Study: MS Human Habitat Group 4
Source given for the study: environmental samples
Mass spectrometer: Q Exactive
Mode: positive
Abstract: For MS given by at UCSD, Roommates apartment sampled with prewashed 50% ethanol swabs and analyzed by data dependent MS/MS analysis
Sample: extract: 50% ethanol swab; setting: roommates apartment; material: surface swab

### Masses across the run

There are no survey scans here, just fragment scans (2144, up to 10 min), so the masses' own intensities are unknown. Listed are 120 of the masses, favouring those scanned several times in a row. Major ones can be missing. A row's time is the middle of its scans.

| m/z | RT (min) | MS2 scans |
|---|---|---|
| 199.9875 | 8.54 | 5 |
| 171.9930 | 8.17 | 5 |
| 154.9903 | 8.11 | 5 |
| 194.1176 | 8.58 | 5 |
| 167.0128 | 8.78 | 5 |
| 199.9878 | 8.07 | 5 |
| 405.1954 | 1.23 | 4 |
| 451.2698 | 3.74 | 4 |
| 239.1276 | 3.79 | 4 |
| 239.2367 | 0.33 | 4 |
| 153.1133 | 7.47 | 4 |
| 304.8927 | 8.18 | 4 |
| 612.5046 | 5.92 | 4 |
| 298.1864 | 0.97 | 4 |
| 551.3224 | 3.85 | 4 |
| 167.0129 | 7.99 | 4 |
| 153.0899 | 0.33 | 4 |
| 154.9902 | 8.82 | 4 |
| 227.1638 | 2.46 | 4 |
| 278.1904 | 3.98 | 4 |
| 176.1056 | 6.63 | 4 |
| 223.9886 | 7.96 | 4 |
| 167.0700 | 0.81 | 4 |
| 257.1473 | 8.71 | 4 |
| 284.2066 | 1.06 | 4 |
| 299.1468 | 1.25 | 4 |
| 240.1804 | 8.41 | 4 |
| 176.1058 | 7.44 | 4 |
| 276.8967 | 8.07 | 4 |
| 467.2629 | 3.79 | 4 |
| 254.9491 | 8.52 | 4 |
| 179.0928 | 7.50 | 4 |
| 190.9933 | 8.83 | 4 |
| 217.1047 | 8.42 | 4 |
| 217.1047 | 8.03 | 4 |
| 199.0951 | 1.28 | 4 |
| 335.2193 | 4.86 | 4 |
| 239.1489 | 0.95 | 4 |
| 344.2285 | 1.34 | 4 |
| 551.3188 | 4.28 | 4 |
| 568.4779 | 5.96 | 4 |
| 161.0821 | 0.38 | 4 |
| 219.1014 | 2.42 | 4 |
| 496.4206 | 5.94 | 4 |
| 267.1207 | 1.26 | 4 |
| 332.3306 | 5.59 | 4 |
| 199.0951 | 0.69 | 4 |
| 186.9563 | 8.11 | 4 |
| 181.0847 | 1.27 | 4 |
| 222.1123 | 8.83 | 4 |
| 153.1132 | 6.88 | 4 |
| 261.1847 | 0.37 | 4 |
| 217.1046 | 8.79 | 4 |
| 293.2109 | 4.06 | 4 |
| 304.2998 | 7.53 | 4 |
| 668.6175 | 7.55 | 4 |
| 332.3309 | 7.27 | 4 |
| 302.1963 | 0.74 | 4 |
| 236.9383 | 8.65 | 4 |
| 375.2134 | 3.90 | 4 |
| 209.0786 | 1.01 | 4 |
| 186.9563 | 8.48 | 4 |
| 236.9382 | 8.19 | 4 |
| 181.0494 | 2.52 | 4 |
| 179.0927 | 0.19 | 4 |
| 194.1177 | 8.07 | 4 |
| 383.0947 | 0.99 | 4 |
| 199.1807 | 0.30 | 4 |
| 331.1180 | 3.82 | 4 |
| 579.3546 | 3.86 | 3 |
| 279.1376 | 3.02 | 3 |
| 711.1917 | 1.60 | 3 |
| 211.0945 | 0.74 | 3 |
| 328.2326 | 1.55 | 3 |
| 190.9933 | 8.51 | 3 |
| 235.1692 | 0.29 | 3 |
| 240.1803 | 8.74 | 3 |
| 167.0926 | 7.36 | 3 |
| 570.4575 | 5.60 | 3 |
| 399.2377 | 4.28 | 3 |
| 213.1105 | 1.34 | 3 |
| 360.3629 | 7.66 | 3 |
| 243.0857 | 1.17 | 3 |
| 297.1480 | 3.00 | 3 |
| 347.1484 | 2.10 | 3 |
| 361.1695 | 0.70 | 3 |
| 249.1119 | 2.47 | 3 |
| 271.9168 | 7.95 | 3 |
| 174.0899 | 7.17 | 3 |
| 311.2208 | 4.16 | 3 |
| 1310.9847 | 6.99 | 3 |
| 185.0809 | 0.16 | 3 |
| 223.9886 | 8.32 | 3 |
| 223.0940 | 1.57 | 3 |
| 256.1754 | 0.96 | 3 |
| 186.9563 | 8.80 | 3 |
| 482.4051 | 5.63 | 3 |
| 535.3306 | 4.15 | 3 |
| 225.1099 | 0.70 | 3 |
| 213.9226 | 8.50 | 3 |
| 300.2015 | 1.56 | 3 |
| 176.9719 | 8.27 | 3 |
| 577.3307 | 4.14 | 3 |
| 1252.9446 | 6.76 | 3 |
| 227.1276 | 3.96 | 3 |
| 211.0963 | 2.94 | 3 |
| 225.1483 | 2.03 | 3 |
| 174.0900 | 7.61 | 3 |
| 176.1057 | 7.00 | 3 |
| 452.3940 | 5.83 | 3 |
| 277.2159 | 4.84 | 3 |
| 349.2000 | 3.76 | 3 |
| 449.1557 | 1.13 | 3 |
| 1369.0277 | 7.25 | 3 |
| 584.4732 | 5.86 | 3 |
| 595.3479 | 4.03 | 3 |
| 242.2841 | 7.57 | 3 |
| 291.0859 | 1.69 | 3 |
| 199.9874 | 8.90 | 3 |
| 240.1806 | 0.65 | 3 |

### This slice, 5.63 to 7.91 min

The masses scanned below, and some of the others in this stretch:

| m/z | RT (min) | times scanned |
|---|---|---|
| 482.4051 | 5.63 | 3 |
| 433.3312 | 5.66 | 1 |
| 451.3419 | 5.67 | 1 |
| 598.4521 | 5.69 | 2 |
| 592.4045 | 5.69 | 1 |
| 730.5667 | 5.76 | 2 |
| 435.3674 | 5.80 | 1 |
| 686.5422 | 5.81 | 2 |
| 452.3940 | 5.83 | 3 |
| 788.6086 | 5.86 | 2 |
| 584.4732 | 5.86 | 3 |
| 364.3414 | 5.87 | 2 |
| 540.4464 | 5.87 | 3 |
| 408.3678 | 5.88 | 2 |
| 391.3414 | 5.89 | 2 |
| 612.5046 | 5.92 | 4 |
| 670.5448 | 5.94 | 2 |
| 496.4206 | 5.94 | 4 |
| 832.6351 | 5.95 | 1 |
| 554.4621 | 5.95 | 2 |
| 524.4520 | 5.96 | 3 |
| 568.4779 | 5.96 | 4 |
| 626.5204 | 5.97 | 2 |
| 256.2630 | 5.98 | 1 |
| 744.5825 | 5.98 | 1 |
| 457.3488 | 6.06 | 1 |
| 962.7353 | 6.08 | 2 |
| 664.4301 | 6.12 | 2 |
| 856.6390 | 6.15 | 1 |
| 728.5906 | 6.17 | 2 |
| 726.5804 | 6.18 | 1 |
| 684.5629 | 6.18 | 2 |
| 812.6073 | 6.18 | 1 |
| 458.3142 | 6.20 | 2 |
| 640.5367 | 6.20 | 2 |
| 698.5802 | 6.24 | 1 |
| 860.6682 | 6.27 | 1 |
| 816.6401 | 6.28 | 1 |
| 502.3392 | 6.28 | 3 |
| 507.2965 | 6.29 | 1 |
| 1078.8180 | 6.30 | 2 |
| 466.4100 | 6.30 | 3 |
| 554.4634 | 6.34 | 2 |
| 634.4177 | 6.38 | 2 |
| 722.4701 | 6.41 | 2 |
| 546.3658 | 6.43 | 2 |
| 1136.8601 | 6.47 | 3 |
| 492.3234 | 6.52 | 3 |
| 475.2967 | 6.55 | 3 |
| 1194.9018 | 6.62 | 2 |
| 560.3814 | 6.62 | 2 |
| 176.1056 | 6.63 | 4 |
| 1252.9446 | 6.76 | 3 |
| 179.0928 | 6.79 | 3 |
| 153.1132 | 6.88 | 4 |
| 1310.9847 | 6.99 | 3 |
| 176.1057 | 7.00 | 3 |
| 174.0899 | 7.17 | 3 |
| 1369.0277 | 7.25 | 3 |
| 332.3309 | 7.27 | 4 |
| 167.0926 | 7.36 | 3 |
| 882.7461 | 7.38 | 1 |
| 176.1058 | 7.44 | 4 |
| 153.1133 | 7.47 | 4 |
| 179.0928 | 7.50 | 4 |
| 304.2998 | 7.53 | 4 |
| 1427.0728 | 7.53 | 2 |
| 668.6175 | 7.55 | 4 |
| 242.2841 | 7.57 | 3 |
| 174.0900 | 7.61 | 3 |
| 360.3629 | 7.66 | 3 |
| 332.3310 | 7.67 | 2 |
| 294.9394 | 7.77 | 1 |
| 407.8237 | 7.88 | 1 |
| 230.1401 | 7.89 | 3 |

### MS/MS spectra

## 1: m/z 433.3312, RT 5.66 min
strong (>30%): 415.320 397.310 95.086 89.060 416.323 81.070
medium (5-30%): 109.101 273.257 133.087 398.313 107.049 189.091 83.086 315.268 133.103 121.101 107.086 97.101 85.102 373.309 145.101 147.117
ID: Tentative composition C27H45O4+. Confidence 0.59.
Fragment ions:
  81.070 C6H9+
  83.086 C6H11+
  85.102 C6H13+
  95.086 C7H11+
  97.101 C7H13+
  107.049 C7H7O+
  107.086 C8H11+
  109.101 C8H13+
  121.101 C9H13+
  145.101 C11H13+
  147.117 C11H15+
  189.091 C12H13O2+
  273.257 C20H33+ (C7H12O4 lost)
  315.268 C22H35O+ (C5H10O3 lost)
  373.309 C25H41O2+ (C2H4O2 lost)
  397.310 C27H41O2+ (2 H2O lost)
  415.320 C27H43O3+ (H2O lost)

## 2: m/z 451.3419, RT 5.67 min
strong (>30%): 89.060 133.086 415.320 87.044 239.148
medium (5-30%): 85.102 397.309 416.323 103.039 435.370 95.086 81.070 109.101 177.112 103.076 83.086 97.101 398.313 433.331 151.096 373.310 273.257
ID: Ion C27H47O5+, likely [M+H]+ of C27H46O5; structure open. Confidence 0.78.
Fragment ions:
  81.070 C6H9+
  83.086 C6H11+
  85.102 C6H13+
  87.044 C4H7O2+
  95.086 C7H11+
  97.101 C7H13+
  103.039 C4H7O3+
  103.076 C5H11O2+
  109.101 C8H13+
  151.096 C6H15O4+
  273.257 C20H33+ (C7H14O5 lost)
  373.310 C25H41O2+ (C2H6O3 lost)
  397.309 C27H41O2+ (3 H2O lost)
  415.320 C27H43O3+ (2 H2O lost)
  433.331 C27H45O4+ (H2O lost)

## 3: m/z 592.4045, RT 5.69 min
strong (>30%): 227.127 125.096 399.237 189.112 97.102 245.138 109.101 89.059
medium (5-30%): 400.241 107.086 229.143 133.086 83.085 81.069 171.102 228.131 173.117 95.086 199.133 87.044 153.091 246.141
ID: Ion C30H58NO10+, likely [M+NH4]+ of C30H54O10; structure open. Confidence 0.91.
Fragment ions:
  81.069 C6H9+
  83.085 C6H11+
  87.044 C4H7O2+
  89.059 C4H9O2+
  95.086 C7H11+
  97.102 C7H13+
  107.086 C8H11+
  109.101 C8H13+
  125.096 C8H13O+
  153.091 C9H13O2+
  171.102 C9H15O3+
  173.117 C9H17O3+
  189.112 C9H17O4+
  199.133 C11H19O3+
  227.127 C12H19O4+
  229.143 C12H21O4+
  245.138 C12H21O5+

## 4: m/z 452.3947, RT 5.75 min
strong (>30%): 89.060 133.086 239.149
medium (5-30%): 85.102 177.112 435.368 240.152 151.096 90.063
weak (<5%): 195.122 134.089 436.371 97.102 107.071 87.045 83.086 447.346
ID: [M+NH4]+ of C24H50O6; probably CCCCCCCCCCCCCCOCCOCCOCCOCCOCCO or a near isomer. Confidence 0.74.
Fragment ions:
  85.102 C6H13+
  151.096 C6H15O4+
  195.122 C8H19O5+
  239.149 C10H23O6+
  435.368 C24H51O6+ (NH3 lost)

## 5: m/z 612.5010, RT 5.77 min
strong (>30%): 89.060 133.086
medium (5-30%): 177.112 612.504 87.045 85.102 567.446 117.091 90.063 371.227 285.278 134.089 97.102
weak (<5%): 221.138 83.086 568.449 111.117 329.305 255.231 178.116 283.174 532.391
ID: Ion C32H70NO9+, likely [M+NH4]+ of C32H66O9; structure open. Confidence 0.94.
Fragment ions:
  83.086 C6H11+
  85.102 C6H13+
  87.045 C4H7O2+
  97.102 C7H13+
  117.091 C6H13O2+
  285.278 C18H37O2+
  371.227 C16H35O9+
  567.446 C30H63O9+ (C2H7N lost)
  612.504 C32H70NO9+ precursor
Structure candidates for C32H66O9 [M+NH4]+, most likely first:
  CCCCCCCCCCCCCCCCOCCOCCOCCOCCOCCOCCOCCOCCO, p=0.53
  something else, p=0.47

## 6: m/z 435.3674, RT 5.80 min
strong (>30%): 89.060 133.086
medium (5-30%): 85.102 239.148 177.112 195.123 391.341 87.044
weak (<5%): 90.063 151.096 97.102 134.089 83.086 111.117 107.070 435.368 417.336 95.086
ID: Elutes with scan 4, and the two masses fit one molecule, C24H50O6, as [M+NH4]+ there and [M+H]+ here. That would make the ion C24H51O6+.
Fragment ions:
  85.102 C6H13+
  87.044 C4H7O2+
  97.102 C7H13+
  151.096 C6H15O4+
  195.123 C8H19O5+
  239.148 C10H23O6+ (C14H28 lost)
  391.341 C22H47O5+ (C2H4O lost)
  435.368 C24H51O6+ precursor

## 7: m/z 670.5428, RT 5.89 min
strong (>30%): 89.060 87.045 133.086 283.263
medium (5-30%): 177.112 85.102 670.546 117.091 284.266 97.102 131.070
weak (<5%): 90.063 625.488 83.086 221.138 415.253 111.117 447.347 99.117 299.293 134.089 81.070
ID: Ion C35H76NO10+, likely [M+NH4]+ of C35H72O10; structure open. Confidence 0.97. Likely class: Organooxygen compounds.
Fragment ions:
  83.086 C6H11+
  85.102 C6H13+
  87.045 C4H7O2+
  97.102 C7H13+
  117.091 C6H13O2+
  131.070 C6H11O3+
  283.263 C18H35O2+
  625.488 C33H69O10+ (C2H7N lost)
  670.546 C35H76NO10+ precursor
Structure candidates for C35H72O10 [M+NH4]+, most likely first:
  CCCCCCCCCCCCCCCCCOCCOCCOCCOCCOCCOCCOCCOCCOCCO, p=0.43
  CCCCCCCCCCCCCCCOCCOCCOCCOCCOCCOCCOCCOCCOCCOCC, p=0.05
  something else, p=0.52

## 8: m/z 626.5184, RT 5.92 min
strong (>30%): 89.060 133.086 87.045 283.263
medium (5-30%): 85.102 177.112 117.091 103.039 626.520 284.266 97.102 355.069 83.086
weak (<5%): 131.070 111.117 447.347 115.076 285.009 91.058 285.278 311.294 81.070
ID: Ion C33H72NO9+, likely [M+NH4]+ of C33H68O9; structure open. Confidence 0.96.
Fragment ions:
  81.070 C6H9+
  83.086 C6H11+
  85.102 C6H13+
  87.045 C4H7O2+
  97.102 C7H13+
  103.039 C4H7O3+
  111.117 C8H15+
  115.076 C6H11O2+
  117.091 C6H13O2+
  131.070 C6H11O3+
  283.263 C18H35O2+
  285.278 C18H37O2+
  311.294 C20H39O2+
  626.520 C33H72NO9+ precursor
Structure candidates for C33H68O9 [M+NH4]+, most likely first:
  CCCCCCCCCCCCCCCCCOCCOCCOCCOCCOCCOCCOCCOCCO, p=0.44
  CCCCCCCCCCCCCCCOCCOCCOCCOCCOCCOCCOCCOCCOCC, p=0.03
  something else, p=0.53

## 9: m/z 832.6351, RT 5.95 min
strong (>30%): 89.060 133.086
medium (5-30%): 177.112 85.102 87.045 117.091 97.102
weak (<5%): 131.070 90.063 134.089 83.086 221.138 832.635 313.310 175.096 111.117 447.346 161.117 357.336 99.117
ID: Ion C42H90NO14+, likely [M+NH4]+ of C42H86O14; structure open. Confidence 0.96.
Fragment ions:
  85.102 C6H13+
  87.045 C4H7O2+
  89.060 C4H9O2+
  97.102 C7H13+
  117.091 C6H13O2+
  131.070 C6H11O3+
  177.112 C8H17O4+
  832.635 C42H90NO14+ precursor

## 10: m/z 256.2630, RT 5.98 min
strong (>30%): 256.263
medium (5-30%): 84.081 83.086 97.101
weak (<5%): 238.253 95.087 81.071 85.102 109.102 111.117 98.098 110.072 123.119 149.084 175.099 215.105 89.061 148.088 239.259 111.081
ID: Ion C16H34NO+, likely [M+H]+ of C16H33NO; structure open. Confidence 0.93.
Fragment ions:
  83.086 C6H11+ (C10H23NO lost)
  84.081 C5H10N+ (C11H24O lost)
  97.101 C7H13+ (C9H21NO lost)
  111.081 C7H11O+
  111.117 C8H15+ (C8H19NO lost)
  238.253 C16H32N+ (H2O lost)
  256.263 C16H34NO+ precursor

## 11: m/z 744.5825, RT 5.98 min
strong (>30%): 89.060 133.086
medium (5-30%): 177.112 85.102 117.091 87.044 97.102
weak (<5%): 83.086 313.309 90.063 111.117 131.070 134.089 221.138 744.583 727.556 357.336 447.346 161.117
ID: Ion C38H82NO12+, likely [M+NH4]+ of C38H78O12; structure open. Confidence 0.96.
Fragment ions:
  83.086 C6H11+
  85.102 C6H13+
  87.044 C4H7O2+
  89.060 C4H9O2+
  97.102 C7H13+
  117.091 C6H13O2+
  177.112 C8H17O4+
  313.309 C20H41O2+
  744.583 C38H82NO12+ precursor
Structure candidates for C38H78O12 [M+NH4]+, most likely first:
  CCCCCCCCCCCCCCCCOCCOCCOCCOCCOCCOCCOCCOCCOCCOCCOCCO, p=0.44
  something else, p=0.56

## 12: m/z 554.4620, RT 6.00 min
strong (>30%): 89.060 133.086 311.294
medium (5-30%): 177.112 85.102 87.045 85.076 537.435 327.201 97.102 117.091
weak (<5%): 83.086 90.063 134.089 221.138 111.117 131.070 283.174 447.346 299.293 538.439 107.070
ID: Ion C29H64NO8+, likely [M+NH4]+ of C29H60O8; structure open. Confidence 0.98.
Fragment ions:
  83.086 C6H11+
  85.102 C6H13+
  87.045 C4H7O2+
  97.102 C7H13+
  117.091 C6H13O2+
  327.201 C14H31O8+
  537.435 C29H61O8+ (NH3 lost)
Structure candidates for C29H60O8 [M+NH4]+, most likely first:
  CCCCCCCCCCCCCCCOCCOCCOCCOCCOCCOCCOCCO, p=0.48
  something else, p=0.52

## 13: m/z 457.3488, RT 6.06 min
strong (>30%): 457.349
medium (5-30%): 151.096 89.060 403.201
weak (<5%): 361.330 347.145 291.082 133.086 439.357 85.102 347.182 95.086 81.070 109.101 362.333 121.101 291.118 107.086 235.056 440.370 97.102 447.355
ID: Ion C24H50NaO6+, likely [M+Na]+ of C24H50O6; structure open. Confidence 0.91. Likely class: Organooxygen compounds. This ion alone may not settle the call.
Fragment ions:
  81.070 C6H9+
  85.102 C6H13+
  95.086 C7H11+
  107.086 C8H11+
  109.101 C8H13+
  121.101 C9H13+
  151.096 C6H15O4+
  361.330 C21H45O4+ (C3H5NaO2 lost)
  457.349 C24H50NaO6+ precursor

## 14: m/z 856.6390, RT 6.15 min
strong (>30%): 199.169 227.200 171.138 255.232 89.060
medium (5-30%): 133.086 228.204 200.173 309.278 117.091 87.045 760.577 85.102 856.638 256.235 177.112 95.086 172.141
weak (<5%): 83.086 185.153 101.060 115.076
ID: Ion C44H90NO14+, likely [M+NH4]+ of C44H86O14; structure open. Confidence 0.95.
Fragment ions:
  83.086 C6H11+
  85.102 C6H13+
  87.045 C4H7O2+
  89.060 C4H9O2+
  95.086 C7H11+
  101.060 C5H9O2+
  117.091 C6H13O2+
  171.138 C10H19O2+
  177.112 C8H17O4+
  185.153 C11H21O2+
  199.169 C12H23O2+
  227.200 C14H27O2+
  255.232 C16H31O2+
  309.278 C20H37O2+
  856.638 C44H90NO14+ precursor
Structure candidates for C44H86O14 [M+NH4]+, most likely first:
  CCCCCCCCCCCC(=O)OCCOCCOCCOCCOCCOCCOCCOCCOCCOCCOCCOC(=O)CCCCCCCCC, p=0.25
  CCCCCCCCCCCCCC(=O)OCCOCCOCCOCCOCCOCCOCCOCCOCCOCCOCCOC(=O)CCCCCCC (in silico), p=0.16
  something else, p=0.59

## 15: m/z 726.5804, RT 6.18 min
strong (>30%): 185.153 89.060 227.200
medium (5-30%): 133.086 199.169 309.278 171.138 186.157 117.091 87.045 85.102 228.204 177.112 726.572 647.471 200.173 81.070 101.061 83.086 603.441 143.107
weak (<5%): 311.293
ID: Low-mass fragments fit 143.107 C8H15O2+, 117.091 C6H13O2+, 89.060 C4H9O2+, 87.045 C4H7O2+, 85.102 C6H13+, 83.086 C6H11+, 81.070 C6H9+. Often a marker: 89.060 (polyethylene glycol unit); isomers are possible.

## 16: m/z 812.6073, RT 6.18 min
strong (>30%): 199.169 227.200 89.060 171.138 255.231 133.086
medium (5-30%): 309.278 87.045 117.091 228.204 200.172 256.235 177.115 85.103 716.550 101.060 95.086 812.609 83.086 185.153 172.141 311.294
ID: Ion C42H86NO13+, likely [M+NH4]+ of C42H82O13; structure open. Confidence 0.93.
Fragment ions:
  83.086 C6H11+
  89.060 C4H9O2+
  95.086 C7H11+
  101.060 C5H9O2+
  117.091 C6H13O2+
  171.138 C10H19O2+
  177.115 C11H15NO+•
  185.153 C11H21O2+
  199.169 C12H23O2+
  227.200 C14H27O2+
  255.231 C16H31O2+
  309.278 C20H37O2+
  311.294 C20H39O2+
  812.609 C42H86NO13+ precursor
Structure candidates for C42H82O13 [M+NH4]+, most likely first:
  CCCCCCCCCCCC(=O)OCCOCCOCCOCCOCCOCCOCCOCCOCCOCCOC(=O)CCCCCCCCC, p=0.32
  CCCCCCCCCCCCCC(=O)OCCOCCOCCOCCOCCOCCOCCOCCOCCOCCOC(=O)CCCCCCC (in silico), p=0.09
  something else, p=0.59

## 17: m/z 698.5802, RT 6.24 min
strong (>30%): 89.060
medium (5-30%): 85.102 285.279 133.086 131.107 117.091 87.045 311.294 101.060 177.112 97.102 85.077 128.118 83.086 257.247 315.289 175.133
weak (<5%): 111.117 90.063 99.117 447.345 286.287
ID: Ion C37H80NO10+, likely [M+NH4]+ of C37H76O10; structure open. Confidence 0.80. Likely class: Organooxygen compounds.
Fragment ions:
  83.086 C6H11+
  85.102 C6H13+
  87.045 C4H7O2+
  97.102 C7H13+
  99.117 C7H15+
  101.060 C5H9O2+
  111.117 C8H15+
  117.091 C6H13O2+
  131.107 C7H15O2+
  175.133 C9H19O3+
  257.247 C16H33O2+
  285.279 C18H37O2+
  311.294 C20H39O2+
  315.289 C19H39O3+
Structure candidates for C37H76O10 [M+NH4]+, most likely first:
  CCCCCCCCCCCCCCOCC(C)OCC(C)OCC(C)OCC(C)OCC(C)OCCOCCOCCOCCO, p=0.10
  something else, p=0.90

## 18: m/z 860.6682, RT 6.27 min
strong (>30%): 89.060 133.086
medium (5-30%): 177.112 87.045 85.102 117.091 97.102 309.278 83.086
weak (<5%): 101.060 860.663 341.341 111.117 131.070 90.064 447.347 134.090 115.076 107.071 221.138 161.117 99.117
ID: Tentatively CCCCCCCCCCCCCCCCCCOCCOCCOCCOCCOCCOCCOCCOCCOCCOCCOCCOCCOCCO or a related isomer (C44H90O14, [M+NH4]+). Confidence 0.59.
Fragment ions:
  83.086 C6H11+
  85.102 C6H13+
  87.045 C4H7O2+
  89.060 C4H9O2+
  97.102 C7H13+
  117.091 C6H13O2+
  177.112 C8H17O4+
  309.278 C20H37O2+
  860.663 C44H94NO14+ precursor

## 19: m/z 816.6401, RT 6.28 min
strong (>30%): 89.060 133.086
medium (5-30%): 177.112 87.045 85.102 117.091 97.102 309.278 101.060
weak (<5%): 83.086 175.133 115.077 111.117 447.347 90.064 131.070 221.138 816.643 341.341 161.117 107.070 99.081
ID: Ion C42H90NO13+, likely [M+NH4]+ of C42H86O13; structure open. Confidence 0.96. Likely class: Organooxygen compounds.
Fragment ions:
  83.086 C6H11+
  85.102 C6H13+
  87.045 C4H7O2+
  89.060 C4H9O2+
  97.102 C7H13+
  101.060 C5H9O2+
  117.091 C6H13O2+
  175.133 C9H19O3+
  177.112 C8H17O4+
  309.278 C20H37O2+
  816.643 C42H90NO13+ precursor

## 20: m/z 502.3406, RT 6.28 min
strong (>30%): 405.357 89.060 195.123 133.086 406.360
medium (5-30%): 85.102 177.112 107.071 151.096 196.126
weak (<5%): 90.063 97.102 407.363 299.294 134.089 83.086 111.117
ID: Tentatively CCCCCCCCCCCCCCCOCCOCCOCCOCCOS(=O)(=O)O or a related isomer (C23H48O8S, [M+NH4]+). Confidence 0.65.
Fragment ions:
  85.102 C6H13+
  89.060 C4H9O2+
  107.071 C4H11O3+
  151.096 C6H15O4+
  177.112 C8H17O4+
  195.123 C8H19O5+
  405.357 C23H49O5+ (H3NO3S lost)

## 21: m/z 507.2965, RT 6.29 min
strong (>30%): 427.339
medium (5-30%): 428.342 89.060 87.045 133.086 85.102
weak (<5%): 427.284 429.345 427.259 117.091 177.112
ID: Comes out with scan 20, and together they fit one molecule, C23H48O8S, as [M+NH4]+ there and [M+Na]+ here. Tentatively CCCCCCCCCCCCCCCOCCOCCOCCOCCOS(=O)(=O)O or a related isomer (C23H48O8S, [M+Na]+). Confidence 0.68.
Fragment ions:
  85.102 C6H13+
  87.045 C4H7O2+
  89.060 C4H9O2+
  427.339 C23H48NaO5+ (SO3 lost)

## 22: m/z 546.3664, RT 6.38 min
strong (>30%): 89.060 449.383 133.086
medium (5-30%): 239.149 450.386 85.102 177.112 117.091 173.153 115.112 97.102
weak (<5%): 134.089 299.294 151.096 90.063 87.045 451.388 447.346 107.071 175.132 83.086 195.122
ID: Ion C25H56NO9S+, likely [M+NH4]+ of C25H52O9S; structure open. Confidence 0.92.
Fragment ions:
  85.102 C6H13+
  87.045 C4H7O2+
  89.060 C4H9O2+
  97.102 C7H13+
  115.112 C7H15O+
  117.091 C6H13O2+
  151.096 C6H15O4+
  173.153 C10H21O2+
  177.112 C8H17O4+
  239.149 C10H23O6+
  299.294 C19H39O2+
  449.383 C25H53O6+ (H3NO3S lost)
Structure candidates for C25H52O9S [M+NH4]+, most likely first:
  CCCCCCCCCCCCCCCOCCOCCOCCOCCOCCOS(=O)(=O)O, p=0.47
  something else, p=0.53

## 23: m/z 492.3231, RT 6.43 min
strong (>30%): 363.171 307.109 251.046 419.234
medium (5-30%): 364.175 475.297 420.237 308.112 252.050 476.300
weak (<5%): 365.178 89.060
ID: [M+NH4]+ of C28H43O4P; best candidate, uncertain: bis(2,4-ditert-butylphenyl) hydrogen phosphate, CC(C)(C)c1ccc(OP(=O)(O)Oc2ccc(C(C)(C)C)cc2C(C)(C)C)c(C(C)(C)C)c1. Confidence 0.64. Likely class: Organic phosphoric acids and derivatives.
Fragment ions:
  251.046 C12H12O4P+
  307.109 C16H20O4P+ (C12H27N lost)
  363.171 C20H28O4P+ (C8H19N lost)
  419.234 C24H36O4P+ (C4H11N lost)
  475.297 C28H44O4P+ (NH3 lost)
Structure candidates for C28H43O4P [M+NH4]+, most likely first:
  bis(2,4-ditert-butylphenyl) hydrogen phosphate, CC(C)(C)c1ccc(OP(=O)(O)Oc2ccc(C(C)(C)C)cc2C(C)(C)C)c(C(C)(C)C)c1, p=0.64
  bis(2,6-ditert-butylphenyl) hydrogen phosphate, CC(C)(C)c1cccc(C(C)(C)C)c1OP(=O)(O)Oc1c(C(C)(C)C)cccc1C(C)(C)C, p=0.04
  bis(3,5-ditert-butylphenyl) hydrogen phosphate, CC(C)(C)c1cc(OP(=O)(O)Oc2cc(C(C)(C)C)cc(C(C)(C)C)c2)cc(C(C)(C)C)c1, p=0.03
  something else, p=0.29

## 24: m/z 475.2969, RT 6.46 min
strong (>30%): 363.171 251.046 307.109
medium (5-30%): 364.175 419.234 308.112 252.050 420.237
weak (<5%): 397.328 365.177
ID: Elutes with scan 23, and together they fit one molecule, C28H43O4P, as [M+NH4]+ there and [M+H]+ here. So this ion is probably C28H44O4P+.
Fragment ions:
  251.046 C12H12O4P+
  307.109 C16H20O4P+ (C12H24 lost)
  363.171 C20H28O4P+ (C8H16 lost)
  419.234 C24H36O4P+ (C4H8 lost)

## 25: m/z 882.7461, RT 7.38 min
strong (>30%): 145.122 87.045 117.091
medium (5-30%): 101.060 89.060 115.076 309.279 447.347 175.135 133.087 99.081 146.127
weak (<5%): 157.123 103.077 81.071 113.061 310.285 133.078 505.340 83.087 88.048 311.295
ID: Low-mass fragments fit 145.122 C8H17O2+, 117.091 C6H13O2+, 115.076 C6H11O2+, 101.060 C5H9O2+, 89.060 C4H9O2+, 87.045 C4H7O2+. Often a marker: 89.060 (polyethylene glycol unit); isomers are possible.

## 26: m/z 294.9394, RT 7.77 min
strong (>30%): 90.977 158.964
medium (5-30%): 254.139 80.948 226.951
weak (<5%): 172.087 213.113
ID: Likely salt cluster ion. Confidence 0.80.

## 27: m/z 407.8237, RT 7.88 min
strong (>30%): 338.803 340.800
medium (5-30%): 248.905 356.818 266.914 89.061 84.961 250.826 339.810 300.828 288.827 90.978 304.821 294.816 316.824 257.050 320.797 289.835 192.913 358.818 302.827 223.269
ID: Likely inorganic or metal-containing ion. Confidence 0.80.

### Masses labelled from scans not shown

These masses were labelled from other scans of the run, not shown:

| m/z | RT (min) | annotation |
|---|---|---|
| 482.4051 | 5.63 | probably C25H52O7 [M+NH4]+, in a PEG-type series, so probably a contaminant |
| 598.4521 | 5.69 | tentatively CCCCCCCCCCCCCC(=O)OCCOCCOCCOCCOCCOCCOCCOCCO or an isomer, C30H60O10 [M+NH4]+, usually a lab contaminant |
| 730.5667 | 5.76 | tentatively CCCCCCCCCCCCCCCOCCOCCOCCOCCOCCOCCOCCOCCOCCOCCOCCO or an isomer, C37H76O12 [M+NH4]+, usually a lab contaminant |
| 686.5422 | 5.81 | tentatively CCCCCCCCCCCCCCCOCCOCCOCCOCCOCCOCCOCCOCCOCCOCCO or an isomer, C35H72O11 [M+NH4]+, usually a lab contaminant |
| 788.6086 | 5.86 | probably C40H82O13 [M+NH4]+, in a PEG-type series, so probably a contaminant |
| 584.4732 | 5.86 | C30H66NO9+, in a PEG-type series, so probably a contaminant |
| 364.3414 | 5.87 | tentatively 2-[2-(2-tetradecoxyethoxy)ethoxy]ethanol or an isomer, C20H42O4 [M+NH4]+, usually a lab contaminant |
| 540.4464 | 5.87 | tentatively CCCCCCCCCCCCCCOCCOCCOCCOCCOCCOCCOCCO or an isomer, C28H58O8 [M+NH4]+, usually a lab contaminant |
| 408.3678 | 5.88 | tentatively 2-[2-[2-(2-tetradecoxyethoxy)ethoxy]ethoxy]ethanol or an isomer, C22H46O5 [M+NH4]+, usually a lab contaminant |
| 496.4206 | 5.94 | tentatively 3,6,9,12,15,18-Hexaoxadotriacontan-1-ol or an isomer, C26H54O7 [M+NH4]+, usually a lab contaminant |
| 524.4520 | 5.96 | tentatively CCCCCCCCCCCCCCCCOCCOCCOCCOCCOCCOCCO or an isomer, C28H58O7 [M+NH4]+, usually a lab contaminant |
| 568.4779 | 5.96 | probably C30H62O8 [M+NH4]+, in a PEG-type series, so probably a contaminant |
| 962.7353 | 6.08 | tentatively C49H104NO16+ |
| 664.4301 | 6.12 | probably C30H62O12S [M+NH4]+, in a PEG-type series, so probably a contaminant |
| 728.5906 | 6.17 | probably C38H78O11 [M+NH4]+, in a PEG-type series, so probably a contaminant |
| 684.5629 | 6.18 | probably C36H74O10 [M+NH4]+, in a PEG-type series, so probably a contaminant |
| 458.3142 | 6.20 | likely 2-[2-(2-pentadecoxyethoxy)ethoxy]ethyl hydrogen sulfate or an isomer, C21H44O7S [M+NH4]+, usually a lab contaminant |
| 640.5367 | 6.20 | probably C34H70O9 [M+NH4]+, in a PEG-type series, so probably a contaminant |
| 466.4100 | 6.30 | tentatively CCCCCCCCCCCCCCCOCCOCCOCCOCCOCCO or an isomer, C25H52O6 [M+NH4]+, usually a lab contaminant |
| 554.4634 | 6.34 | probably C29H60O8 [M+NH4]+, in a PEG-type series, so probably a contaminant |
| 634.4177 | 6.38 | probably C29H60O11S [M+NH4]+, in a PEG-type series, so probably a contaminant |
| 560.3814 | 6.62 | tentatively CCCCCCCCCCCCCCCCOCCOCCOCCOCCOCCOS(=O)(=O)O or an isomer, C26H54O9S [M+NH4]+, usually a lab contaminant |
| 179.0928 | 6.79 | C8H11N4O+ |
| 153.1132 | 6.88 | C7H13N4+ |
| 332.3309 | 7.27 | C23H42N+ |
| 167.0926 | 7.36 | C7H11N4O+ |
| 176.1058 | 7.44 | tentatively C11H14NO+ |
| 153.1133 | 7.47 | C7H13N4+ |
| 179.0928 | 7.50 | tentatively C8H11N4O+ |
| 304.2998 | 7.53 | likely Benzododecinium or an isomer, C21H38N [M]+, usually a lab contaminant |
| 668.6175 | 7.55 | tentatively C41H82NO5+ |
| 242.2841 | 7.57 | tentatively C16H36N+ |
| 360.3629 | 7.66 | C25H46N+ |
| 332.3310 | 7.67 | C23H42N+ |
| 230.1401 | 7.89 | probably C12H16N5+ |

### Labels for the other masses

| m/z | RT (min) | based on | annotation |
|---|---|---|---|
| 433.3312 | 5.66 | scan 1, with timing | probably [M+H-H2O]+ of the molecule that gives 451.3419 (C27H46O5) |
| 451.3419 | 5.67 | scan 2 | probably C27H46O5 [M+H]+ |
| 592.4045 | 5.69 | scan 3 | probably C30H54O10 [M+NH4]+ |
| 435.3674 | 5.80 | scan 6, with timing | probably [M+H]+ of the molecule that gives 452.3940 (likely CCCCCCCCCCCCCCOCCOCCOCCOCCOCCO or an isomer), usually a lab contaminant |
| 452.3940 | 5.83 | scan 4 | likely CCCCCCCCCCCCCCOCCOCCOCCOCCOCCO or an isomer, C24H50O6 [M+NH4]+, usually a lab contaminant |
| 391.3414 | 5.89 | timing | probably [M+H]+ of the molecule that gives 408.3678 (C22H46O5), usually a lab contaminant |
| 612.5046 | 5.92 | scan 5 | probably C32H66O9 [M+NH4]+, in a PEG-type series, so probably a contaminant |
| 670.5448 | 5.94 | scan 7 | probably C35H72O10 [M+NH4]+ |
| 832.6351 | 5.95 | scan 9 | probably C42H86O14 [M+NH4]+, in a PEG-type series, so probably a contaminant |
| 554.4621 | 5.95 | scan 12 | probably C29H60O8 [M+NH4]+, in a PEG-type series, so probably a contaminant |
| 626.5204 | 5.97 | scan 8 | probably C33H68O9 [M+NH4]+ |
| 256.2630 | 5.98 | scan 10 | probably C16H33NO [M+H]+ |
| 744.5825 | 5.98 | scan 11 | probably C38H78O12 [M+NH4]+, in a PEG-type series, so probably a contaminant |
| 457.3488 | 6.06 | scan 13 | probably C24H50O6 [M+Na]+ |
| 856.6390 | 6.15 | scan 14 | probably C44H86O14 [M+NH4]+ |
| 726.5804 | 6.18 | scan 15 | no label |
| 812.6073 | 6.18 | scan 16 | probably C42H82O13 [M+NH4]+ |
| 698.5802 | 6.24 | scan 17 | probably C37H76O10 [M+NH4]+ |
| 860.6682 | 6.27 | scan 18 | tentatively CCCCCCCCCCCCCCCCCCOCCOCCOCCOCCOCCOCCOCCOCCOCCOCCOCCOCCOCCO or an isomer, C44H90O14 [M+NH4]+, usually a lab contaminant |
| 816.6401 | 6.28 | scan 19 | probably C42H86O13 [M+NH4]+, in a PEG-type series, so probably a contaminant |
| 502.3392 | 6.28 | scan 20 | tentatively CCCCCCCCCCCCCCCOCCOCCOCCOCCOS(=O)(=O)O or an isomer, C23H48O8S [M+NH4]+, usually a lab contaminant |
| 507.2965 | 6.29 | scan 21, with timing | probably [M+Na]+ of the molecule that gives 502.3392 (tentatively CCCCCCCCCCCCCCCOCCOCCOCCOCCOS(=O)(=O)O or an isomer), usually a lab contaminant |
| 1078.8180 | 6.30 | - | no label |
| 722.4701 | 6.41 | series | probably an ethoxylated polymer, one of a series with steps of C2H4O |
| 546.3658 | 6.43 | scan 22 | probably C25H52O9S [M+NH4]+, in a PEG-type series, so probably a contaminant |
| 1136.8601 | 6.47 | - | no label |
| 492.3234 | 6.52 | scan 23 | tentatively bis(2,4-ditert-butylphenyl) hydrogen phosphate, C28H43O4P [M+NH4]+, usually a lab contaminant |
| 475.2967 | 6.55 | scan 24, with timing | probably [M+H]+ of the molecule that gives 492.3234 (C28H43O4P), usually a lab contaminant |
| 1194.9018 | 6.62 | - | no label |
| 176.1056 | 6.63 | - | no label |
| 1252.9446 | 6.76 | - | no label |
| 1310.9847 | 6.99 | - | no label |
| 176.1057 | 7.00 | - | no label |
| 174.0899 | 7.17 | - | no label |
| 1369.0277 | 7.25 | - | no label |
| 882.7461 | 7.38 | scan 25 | no label |
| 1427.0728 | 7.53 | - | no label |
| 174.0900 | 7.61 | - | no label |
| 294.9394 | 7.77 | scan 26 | probably a salt cluster ion |
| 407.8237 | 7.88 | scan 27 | probably an inorganic or metal-containing ion |

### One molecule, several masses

- At 5.67 min, 2 masses probably come from one molecule, C27H46O5: 451.3419 [M+H]+ and 433.3312 [M+H-H2O]+.
- At 5.83 min, 2 masses probably come from one molecule, likely CCCCCCCCCCCCCCOCCOCCOCCOCCOCCO or an isomer (C24H50O6), usually a lab contaminant: 452.3940 [M+NH4]+ and 435.3674 [M+H]+.
- At 5.88 min, 2 masses probably come from one molecule, tentatively 2-[2-[2-(2-tetradecoxyethoxy)ethoxy]ethoxy]ethanol or an isomer (C22H46O5), usually a lab contaminant: 408.3678 [M+NH4]+ and 391.3414 [M+H]+.
- At 6.28 min, 2 masses probably come from one molecule, tentatively CCCCCCCCCCCCCCCOCCOCCOCCOCCOS(=O)(=O)O or an isomer (C23H48O8S), usually a lab contaminant: 502.3392 [M+NH4]+ and 507.2965 [M+Na]+.
- At 6.52 min, 2 masses probably come from one molecule, tentatively bis(2,4-ditert-butylphenyl) hydrogen phosphate (C28H43O4P), usually a lab contaminant: 492.3234 [M+NH4]+ and 475.2967 [M+H]+.